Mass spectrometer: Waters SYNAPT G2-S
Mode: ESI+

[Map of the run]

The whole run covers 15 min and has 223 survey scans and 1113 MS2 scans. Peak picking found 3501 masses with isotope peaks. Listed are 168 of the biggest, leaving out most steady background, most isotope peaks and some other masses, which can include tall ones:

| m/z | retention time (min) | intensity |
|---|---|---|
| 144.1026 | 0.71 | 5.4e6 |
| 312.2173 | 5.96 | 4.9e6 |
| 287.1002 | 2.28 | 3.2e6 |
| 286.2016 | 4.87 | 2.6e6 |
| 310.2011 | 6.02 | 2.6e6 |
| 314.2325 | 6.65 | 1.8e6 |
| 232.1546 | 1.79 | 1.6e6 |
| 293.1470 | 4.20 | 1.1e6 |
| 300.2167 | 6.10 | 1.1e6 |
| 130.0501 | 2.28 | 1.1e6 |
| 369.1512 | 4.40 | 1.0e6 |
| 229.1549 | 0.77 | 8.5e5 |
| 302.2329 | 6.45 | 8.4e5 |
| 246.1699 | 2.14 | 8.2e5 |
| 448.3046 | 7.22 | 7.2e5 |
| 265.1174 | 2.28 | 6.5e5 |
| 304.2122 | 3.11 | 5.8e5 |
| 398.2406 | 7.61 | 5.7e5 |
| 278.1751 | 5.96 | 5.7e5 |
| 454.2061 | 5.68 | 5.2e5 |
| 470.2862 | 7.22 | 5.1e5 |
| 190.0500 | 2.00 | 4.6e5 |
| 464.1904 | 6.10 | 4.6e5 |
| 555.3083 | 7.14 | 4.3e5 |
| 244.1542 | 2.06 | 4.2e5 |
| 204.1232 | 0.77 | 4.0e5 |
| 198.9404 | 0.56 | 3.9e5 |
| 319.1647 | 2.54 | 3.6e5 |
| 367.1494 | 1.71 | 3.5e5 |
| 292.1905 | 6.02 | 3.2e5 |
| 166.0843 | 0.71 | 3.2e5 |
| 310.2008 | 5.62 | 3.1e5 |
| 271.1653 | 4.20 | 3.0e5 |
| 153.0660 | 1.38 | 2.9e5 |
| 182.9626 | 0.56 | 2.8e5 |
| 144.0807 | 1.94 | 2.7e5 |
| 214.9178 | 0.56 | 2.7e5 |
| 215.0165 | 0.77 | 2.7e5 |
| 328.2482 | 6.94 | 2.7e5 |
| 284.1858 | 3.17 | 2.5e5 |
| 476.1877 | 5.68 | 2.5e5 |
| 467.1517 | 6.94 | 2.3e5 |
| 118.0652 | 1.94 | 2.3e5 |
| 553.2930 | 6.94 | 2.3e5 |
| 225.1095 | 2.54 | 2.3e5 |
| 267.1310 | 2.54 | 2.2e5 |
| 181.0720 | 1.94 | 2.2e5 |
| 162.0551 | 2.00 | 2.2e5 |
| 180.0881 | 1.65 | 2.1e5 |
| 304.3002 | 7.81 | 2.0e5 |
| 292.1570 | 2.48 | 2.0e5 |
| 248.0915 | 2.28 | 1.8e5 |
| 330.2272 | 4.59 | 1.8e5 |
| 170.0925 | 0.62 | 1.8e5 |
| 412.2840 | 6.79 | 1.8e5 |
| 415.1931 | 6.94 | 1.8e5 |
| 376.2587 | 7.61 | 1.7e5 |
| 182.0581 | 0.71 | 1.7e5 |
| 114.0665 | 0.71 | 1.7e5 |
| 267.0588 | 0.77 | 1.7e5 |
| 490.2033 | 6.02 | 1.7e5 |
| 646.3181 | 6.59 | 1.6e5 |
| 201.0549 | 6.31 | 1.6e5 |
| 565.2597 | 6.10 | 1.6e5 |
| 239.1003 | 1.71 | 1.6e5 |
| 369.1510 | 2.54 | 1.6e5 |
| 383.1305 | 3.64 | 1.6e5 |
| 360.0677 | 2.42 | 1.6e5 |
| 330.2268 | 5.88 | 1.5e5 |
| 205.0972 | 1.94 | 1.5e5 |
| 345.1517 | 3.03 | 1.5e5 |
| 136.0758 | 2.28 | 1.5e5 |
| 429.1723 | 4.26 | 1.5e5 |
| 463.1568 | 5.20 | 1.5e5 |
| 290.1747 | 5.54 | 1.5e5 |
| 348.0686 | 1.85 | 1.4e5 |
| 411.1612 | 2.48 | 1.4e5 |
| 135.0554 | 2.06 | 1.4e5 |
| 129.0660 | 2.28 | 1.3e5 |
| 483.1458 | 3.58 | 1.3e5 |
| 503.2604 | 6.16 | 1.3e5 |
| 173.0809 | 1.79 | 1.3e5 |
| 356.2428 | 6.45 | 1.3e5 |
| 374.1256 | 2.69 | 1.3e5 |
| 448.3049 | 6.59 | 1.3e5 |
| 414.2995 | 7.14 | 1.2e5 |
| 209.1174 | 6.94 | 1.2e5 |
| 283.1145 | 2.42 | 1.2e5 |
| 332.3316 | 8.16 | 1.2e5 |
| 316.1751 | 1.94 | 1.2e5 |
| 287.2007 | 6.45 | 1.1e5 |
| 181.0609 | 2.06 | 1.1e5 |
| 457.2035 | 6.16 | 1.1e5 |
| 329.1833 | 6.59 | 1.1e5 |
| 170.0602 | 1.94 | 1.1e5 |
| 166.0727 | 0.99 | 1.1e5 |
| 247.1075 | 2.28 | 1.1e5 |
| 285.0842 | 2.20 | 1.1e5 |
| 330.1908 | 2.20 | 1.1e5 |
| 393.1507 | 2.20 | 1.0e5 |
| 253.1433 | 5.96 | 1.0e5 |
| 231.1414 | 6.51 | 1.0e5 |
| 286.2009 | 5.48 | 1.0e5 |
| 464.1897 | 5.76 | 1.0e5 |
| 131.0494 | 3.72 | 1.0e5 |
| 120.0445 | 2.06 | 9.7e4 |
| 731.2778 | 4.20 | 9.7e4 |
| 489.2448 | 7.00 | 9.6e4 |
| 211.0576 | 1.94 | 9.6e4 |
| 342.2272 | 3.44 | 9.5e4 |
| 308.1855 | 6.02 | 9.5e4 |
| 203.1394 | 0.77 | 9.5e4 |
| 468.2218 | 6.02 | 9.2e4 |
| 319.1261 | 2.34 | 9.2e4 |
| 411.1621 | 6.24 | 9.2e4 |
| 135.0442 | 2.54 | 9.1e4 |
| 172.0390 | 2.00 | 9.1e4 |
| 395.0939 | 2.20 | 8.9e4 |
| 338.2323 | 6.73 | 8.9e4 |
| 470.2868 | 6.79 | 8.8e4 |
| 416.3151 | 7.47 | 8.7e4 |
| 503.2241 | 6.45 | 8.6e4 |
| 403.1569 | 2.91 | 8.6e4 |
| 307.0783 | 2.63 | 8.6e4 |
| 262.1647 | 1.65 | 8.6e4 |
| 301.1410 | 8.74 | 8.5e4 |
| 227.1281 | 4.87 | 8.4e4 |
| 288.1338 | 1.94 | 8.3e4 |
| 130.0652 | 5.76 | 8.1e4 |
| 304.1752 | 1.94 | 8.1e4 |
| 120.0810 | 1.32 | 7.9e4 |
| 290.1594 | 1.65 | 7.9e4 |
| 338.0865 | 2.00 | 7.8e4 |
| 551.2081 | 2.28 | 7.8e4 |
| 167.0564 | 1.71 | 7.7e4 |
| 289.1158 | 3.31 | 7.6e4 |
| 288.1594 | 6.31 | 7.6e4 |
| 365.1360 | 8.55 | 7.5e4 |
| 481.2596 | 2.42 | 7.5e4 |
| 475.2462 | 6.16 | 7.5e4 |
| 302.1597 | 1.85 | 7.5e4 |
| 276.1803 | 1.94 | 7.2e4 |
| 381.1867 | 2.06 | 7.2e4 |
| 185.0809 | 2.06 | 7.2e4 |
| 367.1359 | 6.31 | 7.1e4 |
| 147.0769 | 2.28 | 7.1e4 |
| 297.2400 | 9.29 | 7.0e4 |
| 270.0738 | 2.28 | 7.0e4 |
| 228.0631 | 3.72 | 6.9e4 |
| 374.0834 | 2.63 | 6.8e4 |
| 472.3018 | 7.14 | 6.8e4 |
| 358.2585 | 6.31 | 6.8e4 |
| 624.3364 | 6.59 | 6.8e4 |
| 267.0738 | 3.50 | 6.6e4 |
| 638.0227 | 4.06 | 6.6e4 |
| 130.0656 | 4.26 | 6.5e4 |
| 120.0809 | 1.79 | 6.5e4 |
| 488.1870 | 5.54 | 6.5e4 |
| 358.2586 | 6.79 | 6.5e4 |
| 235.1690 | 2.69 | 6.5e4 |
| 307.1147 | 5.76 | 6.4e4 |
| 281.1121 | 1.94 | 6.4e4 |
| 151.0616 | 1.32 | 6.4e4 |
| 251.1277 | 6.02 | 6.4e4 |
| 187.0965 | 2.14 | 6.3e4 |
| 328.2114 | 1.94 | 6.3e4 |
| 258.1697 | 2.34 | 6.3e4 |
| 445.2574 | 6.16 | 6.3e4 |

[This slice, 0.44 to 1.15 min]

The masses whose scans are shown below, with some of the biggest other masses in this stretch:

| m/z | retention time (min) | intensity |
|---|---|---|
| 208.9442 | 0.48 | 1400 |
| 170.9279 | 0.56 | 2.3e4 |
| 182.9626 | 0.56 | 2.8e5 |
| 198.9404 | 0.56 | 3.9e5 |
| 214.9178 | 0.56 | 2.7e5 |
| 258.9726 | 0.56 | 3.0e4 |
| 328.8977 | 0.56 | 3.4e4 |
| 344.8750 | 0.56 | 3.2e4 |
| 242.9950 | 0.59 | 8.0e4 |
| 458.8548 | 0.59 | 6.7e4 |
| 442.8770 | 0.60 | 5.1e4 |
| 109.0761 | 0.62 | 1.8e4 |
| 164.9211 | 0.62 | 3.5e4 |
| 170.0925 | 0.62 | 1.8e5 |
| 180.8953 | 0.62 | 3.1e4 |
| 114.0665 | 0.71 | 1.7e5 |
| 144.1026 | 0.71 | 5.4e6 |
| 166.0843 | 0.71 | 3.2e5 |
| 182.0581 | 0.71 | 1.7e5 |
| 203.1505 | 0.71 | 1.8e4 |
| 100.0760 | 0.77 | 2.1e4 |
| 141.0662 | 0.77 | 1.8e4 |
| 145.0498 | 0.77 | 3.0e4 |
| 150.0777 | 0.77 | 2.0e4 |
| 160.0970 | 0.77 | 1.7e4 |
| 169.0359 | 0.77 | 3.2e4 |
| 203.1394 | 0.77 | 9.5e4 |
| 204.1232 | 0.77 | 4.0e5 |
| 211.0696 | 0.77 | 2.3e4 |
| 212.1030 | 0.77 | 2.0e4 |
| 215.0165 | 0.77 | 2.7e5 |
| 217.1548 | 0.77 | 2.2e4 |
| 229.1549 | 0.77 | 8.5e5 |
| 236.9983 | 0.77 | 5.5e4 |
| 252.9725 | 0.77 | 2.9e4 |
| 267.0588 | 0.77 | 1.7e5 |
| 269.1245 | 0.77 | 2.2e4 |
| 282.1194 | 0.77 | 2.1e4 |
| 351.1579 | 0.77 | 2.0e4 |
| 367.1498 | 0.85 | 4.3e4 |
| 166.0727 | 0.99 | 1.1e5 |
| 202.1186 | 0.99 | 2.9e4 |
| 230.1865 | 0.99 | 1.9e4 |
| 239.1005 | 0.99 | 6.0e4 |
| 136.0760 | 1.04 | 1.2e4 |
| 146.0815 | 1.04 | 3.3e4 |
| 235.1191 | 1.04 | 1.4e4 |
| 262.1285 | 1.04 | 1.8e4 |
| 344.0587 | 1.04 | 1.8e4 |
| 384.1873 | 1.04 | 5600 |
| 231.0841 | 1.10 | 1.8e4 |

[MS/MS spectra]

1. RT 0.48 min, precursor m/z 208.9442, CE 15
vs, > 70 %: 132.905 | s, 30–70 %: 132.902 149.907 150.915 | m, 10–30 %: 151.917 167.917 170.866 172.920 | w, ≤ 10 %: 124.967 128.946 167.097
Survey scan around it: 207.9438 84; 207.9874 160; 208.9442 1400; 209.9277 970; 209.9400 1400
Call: Likely inorganic or metal-containing ion. A better scan would help confirm this. (p = 0.78)

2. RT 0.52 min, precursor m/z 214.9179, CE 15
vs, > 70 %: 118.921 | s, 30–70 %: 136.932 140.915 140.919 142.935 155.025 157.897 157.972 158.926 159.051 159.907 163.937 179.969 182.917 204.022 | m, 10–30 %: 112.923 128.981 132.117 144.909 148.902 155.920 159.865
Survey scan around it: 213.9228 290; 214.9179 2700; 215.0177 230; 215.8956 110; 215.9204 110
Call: Likely inorganic or metal-containing ion. A better scan would help confirm this. (p = 0.78)

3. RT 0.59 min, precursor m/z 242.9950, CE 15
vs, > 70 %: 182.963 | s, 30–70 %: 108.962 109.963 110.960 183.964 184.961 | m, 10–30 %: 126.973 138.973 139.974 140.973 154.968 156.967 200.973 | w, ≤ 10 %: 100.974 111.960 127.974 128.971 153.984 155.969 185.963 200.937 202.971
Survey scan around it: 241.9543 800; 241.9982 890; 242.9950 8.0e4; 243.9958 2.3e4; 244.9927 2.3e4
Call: Likely inorganic or metal-containing ion. (p = 0.80)

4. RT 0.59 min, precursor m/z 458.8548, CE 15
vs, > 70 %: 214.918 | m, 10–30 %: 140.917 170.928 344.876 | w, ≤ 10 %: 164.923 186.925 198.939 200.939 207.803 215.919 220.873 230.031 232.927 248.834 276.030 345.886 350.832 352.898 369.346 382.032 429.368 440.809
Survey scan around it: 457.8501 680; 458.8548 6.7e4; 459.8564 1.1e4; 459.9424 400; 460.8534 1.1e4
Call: Likely inorganic or metal-containing ion. (p = 0.80)

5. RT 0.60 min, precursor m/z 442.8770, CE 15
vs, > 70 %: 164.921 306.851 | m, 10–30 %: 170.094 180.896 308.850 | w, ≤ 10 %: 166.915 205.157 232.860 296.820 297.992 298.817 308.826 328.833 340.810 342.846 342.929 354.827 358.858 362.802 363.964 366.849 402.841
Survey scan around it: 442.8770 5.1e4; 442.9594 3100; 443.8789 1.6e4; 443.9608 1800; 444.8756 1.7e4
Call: Likely inorganic or metal-containing ion. A better scan would help confirm this. (p = 0.78)

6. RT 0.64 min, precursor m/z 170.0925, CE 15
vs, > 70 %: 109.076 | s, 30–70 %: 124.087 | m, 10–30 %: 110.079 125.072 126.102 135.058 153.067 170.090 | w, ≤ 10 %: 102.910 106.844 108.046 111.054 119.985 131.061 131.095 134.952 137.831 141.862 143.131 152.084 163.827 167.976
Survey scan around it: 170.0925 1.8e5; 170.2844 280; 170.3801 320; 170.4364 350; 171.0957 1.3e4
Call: Ion C7H12N3O2+, likely [M+H]+ of C7H11N3O2; structure open. A better scan would help confirm this. (p = 0.83).
Chance of each structure for C7H11N3O2 [M+H]+:
- 0.21 1-Methyl-L-histidine, Cn1cnc(CC(N)C(=O)O)c1
- 0.03 3-methylhistidine, Cn1cncc1CC(N)C(=O)O
- 0.76 something else
Peak assignments:
- 153.067: C7H9N2O2+
- 126.102: C6H12N3+
- 125.072: C6H9N2O+
- 124.087: C6H10N3+
- 109.076: C6H9N2+

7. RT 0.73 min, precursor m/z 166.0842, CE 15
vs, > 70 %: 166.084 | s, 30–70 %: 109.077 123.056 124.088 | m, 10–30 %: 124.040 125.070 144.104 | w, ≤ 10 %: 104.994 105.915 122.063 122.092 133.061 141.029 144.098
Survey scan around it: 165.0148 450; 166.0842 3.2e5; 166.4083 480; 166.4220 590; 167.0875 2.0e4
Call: Tentative composition C7H13NNaO2+. A better scan would help confirm this. Some main peaks are unassigned, so the spectrum may be mixed.

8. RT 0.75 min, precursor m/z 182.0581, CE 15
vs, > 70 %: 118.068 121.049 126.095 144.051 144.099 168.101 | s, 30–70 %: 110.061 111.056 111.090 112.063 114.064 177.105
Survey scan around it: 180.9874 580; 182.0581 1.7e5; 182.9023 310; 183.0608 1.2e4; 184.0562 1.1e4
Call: Elutes with scan 7, and together they fit one molecule, C7H13NO2, as [M+Na]+ there and [M+K]+ here. That would make the ion C7H13KNO2+.

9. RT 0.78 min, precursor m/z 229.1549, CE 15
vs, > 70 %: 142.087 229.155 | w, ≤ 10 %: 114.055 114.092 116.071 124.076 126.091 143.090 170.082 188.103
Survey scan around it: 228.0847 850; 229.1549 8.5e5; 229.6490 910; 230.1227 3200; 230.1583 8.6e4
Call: [M]+ of C11H21N2O3; best candidate, uncertain: Tmap, CC(C(=O)N1CCCC1C(=O)[O-])[N+](C)(C)C. (p = 0.69).
Chance of each structure:
- 0.69 Tmap, CC(C(=O)N1CCCC1C(=O)[O-])[N+](C)(C)C as [M]+
- 0.03 C[N+](C)(C)CCC(=O)N1CCCC1C(=O)O as [M]+ (in silico)
- 0.28 something else
Peak assignments:
- 229.155: precursor
- 142.087: C7H12NO2+
- 114.092: C6H12NO+
- 114.055: C5H8NO2+

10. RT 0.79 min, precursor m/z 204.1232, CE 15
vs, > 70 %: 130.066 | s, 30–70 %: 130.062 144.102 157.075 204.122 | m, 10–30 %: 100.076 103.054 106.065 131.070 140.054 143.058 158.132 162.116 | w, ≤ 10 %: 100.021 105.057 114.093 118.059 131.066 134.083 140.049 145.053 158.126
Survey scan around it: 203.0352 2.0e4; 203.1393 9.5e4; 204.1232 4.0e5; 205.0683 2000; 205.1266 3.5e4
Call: Tentative composition C9H18NO4+. A better scan would help confirm this.

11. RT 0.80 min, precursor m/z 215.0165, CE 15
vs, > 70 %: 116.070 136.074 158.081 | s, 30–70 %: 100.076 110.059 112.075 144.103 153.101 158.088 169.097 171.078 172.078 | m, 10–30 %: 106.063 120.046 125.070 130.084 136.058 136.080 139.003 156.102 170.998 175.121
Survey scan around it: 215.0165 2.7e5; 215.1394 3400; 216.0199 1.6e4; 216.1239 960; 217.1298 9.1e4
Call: Formula: undetermined. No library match.

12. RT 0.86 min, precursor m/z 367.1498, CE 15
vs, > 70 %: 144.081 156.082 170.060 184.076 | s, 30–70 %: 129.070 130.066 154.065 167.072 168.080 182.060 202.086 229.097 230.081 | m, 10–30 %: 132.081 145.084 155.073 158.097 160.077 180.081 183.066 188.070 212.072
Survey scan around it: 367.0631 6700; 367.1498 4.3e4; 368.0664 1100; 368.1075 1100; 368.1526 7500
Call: Possibly a dimer of the ion at 184.076. Low-mass fragments fit 158.097 C11H12N+, 156.082 C11H10N+, 144.081 C10H10N+, 132.081 C9H10N+, 130.066 C9H8N+, 129.070 C10H9+. Often a marker: 130.066 (indole methylene); isomers are possible. Tentative formulas, best first: C17H23N2O7+, score 0.42. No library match.

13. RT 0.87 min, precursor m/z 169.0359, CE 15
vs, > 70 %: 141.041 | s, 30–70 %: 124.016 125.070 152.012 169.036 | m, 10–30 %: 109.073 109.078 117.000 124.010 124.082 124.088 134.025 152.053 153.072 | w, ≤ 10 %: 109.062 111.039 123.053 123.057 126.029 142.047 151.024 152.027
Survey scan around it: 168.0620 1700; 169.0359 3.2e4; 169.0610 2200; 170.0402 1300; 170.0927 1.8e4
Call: [M+H]+ of C5H4N4O3; best candidate, uncertain: Uric acid, O=c1[nH]c(=O)c2[nH]c(O)nc2[nH]1. Some main peaks are unassigned, so the spectrum may be mixed.

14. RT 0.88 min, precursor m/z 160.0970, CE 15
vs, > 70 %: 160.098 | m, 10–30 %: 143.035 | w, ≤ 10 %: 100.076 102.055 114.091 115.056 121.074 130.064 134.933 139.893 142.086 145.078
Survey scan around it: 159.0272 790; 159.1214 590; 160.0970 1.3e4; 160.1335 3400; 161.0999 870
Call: Tentative composition C7H14NO3+.

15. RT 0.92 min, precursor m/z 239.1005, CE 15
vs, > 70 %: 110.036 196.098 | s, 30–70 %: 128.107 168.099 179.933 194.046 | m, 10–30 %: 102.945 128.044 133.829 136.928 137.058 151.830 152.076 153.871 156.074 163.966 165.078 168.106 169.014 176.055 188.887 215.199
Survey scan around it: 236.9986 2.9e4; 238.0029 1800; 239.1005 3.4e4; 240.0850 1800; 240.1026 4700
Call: Tentative formulas, best first: C11H15N2O4+, score 0.10. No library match.

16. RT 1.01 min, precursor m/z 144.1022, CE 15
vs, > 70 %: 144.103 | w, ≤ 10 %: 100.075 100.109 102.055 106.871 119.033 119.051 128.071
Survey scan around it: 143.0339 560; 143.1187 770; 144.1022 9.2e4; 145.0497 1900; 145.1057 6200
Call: This mass peaks at the same time as that of scan 7, and the two masses fit one molecule, C7H13NO2, as [M+Na]+ there and [M+H]+ here. The ion is then C7H14NO2+.
Peak assignments:
- 144.103: precursor
- 128.071: C6H10NO2+
- 102.055: C4H8NO2+
- 100.075: C5H10NO+

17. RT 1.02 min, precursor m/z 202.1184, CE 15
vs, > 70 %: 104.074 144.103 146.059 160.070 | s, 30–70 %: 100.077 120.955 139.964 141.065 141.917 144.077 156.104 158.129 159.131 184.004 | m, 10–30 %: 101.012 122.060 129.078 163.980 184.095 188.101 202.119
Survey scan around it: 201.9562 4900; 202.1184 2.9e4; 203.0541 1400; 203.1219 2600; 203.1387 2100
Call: Mass differences fit CO2 to 158.129. Low-mass fragments fit 100.077 C5H10NO+. Formula: undetermined. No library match.

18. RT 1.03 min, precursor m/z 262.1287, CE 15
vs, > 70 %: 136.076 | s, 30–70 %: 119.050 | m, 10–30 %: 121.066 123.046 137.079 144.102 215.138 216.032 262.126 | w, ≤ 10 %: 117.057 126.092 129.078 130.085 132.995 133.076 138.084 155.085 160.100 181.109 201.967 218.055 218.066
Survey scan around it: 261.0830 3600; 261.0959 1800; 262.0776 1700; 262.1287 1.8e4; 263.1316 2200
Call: Low-mass fragments fit 126.092 C7H12NO+. Tentative formulas, best first: C11H20NO6+, score 0.47. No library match.

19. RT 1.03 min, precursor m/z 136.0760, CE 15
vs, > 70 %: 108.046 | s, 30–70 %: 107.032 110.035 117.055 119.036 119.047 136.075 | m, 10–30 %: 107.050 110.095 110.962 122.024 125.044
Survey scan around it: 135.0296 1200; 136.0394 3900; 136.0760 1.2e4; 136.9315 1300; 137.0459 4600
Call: Tentative composition C8H10NO+. Some main peaks are unassigned, so the spectrum may be mixed.

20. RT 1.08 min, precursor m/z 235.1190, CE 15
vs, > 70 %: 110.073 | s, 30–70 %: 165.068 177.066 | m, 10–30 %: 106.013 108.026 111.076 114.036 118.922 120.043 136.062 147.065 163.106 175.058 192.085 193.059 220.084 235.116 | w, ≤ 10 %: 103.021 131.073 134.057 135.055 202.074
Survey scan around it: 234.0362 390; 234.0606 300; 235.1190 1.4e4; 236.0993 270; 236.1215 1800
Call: Composition C11H15N4O2+; not identified further. A better scan would help confirm this.

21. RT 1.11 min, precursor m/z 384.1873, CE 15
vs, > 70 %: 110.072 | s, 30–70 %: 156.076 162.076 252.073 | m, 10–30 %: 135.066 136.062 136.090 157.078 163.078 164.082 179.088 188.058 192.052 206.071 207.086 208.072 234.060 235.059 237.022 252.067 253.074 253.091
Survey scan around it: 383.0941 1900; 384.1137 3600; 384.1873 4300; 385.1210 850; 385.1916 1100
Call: Formula: undetermined. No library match. The spectrum may be mixed.

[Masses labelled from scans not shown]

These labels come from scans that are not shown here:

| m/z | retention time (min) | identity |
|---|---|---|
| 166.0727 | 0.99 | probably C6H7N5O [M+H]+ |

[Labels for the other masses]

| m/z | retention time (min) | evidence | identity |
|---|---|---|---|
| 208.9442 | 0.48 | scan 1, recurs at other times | probably an inorganic or metal-containing ion (perhaps background, or a peak's tail) |
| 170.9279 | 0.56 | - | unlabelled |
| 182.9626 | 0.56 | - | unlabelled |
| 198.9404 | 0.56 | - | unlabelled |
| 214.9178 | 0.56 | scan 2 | probably an inorganic or metal-containing ion |
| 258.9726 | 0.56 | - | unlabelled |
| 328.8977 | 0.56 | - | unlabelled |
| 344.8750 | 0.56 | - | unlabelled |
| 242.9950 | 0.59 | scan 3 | probably an inorganic or metal-containing ion |
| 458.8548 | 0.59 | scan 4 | probably an inorganic or metal-containing ion |
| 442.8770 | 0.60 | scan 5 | probably an inorganic or metal-containing ion |
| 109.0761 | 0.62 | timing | probably an in-source fragment of the molecule that gives 170.0925 (C7H11N3O2) |
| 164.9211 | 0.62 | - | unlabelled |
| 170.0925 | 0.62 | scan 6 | probably C7H11N3O2 [M+H]+ |
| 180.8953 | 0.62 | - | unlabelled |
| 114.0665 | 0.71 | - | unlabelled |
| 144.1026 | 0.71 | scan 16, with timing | probably [M+H]+ of the molecule that gives 166.0843 (tentatively C7H13NO2) |
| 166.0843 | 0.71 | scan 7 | tentatively C7H13NNaO2+ (the spectrum may be mixed), which with 144.1026 and 182.0581 fits [M+Na]+ of C7H13NO2 |
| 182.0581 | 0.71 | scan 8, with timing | probably [M+K]+ of the molecule that gives 166.0843 (tentatively C7H13NO2) |
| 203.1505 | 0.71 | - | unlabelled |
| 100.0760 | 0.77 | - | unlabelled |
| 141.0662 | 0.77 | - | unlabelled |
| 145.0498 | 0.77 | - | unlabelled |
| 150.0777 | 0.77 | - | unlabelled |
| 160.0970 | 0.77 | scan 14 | tentatively C7H14NO3+ |
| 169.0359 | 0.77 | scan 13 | tentatively Uric acid, C5H4N4O3 [M+H]+ (the spectrum may be mixed) |
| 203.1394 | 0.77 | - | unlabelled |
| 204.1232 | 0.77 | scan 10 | tentatively C9H18NO4+ |
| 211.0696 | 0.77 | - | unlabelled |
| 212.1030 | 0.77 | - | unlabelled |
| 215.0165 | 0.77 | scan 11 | unlabelled |
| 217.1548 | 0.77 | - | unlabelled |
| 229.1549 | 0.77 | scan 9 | tentatively Tmap, C11H21N2O3 [M]+ |
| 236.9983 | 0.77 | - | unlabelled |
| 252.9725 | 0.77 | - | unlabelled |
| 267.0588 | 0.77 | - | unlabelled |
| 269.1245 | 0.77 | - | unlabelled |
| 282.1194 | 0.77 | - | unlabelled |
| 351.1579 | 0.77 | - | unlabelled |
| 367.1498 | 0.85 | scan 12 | unlabelled |
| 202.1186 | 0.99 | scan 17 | unlabelled |
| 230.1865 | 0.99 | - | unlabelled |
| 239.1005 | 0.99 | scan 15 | unlabelled |
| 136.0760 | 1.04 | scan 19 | tentatively C8H10NO+ (the spectrum may be mixed) |
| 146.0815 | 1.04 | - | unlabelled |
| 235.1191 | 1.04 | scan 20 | probably C11H15N4O2+ |
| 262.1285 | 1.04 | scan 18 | unlabelled |
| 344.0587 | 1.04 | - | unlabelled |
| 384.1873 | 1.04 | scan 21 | unlabelled |
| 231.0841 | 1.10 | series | likely an ethoxylated polymer, one of a series with steps of C2H4O |

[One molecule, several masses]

- At 0.62 min, 2 masses probably come from one molecule, C7H11N3O2: 170.0925 [M+H]+ and 109.0761 fragment.
- At 0.71 min, 3 masses probably come from one molecule, C7H13NO2: 166.0843 [M+Na]+, 144.1026 [M+H]+ and 182.0581 [M+K]+.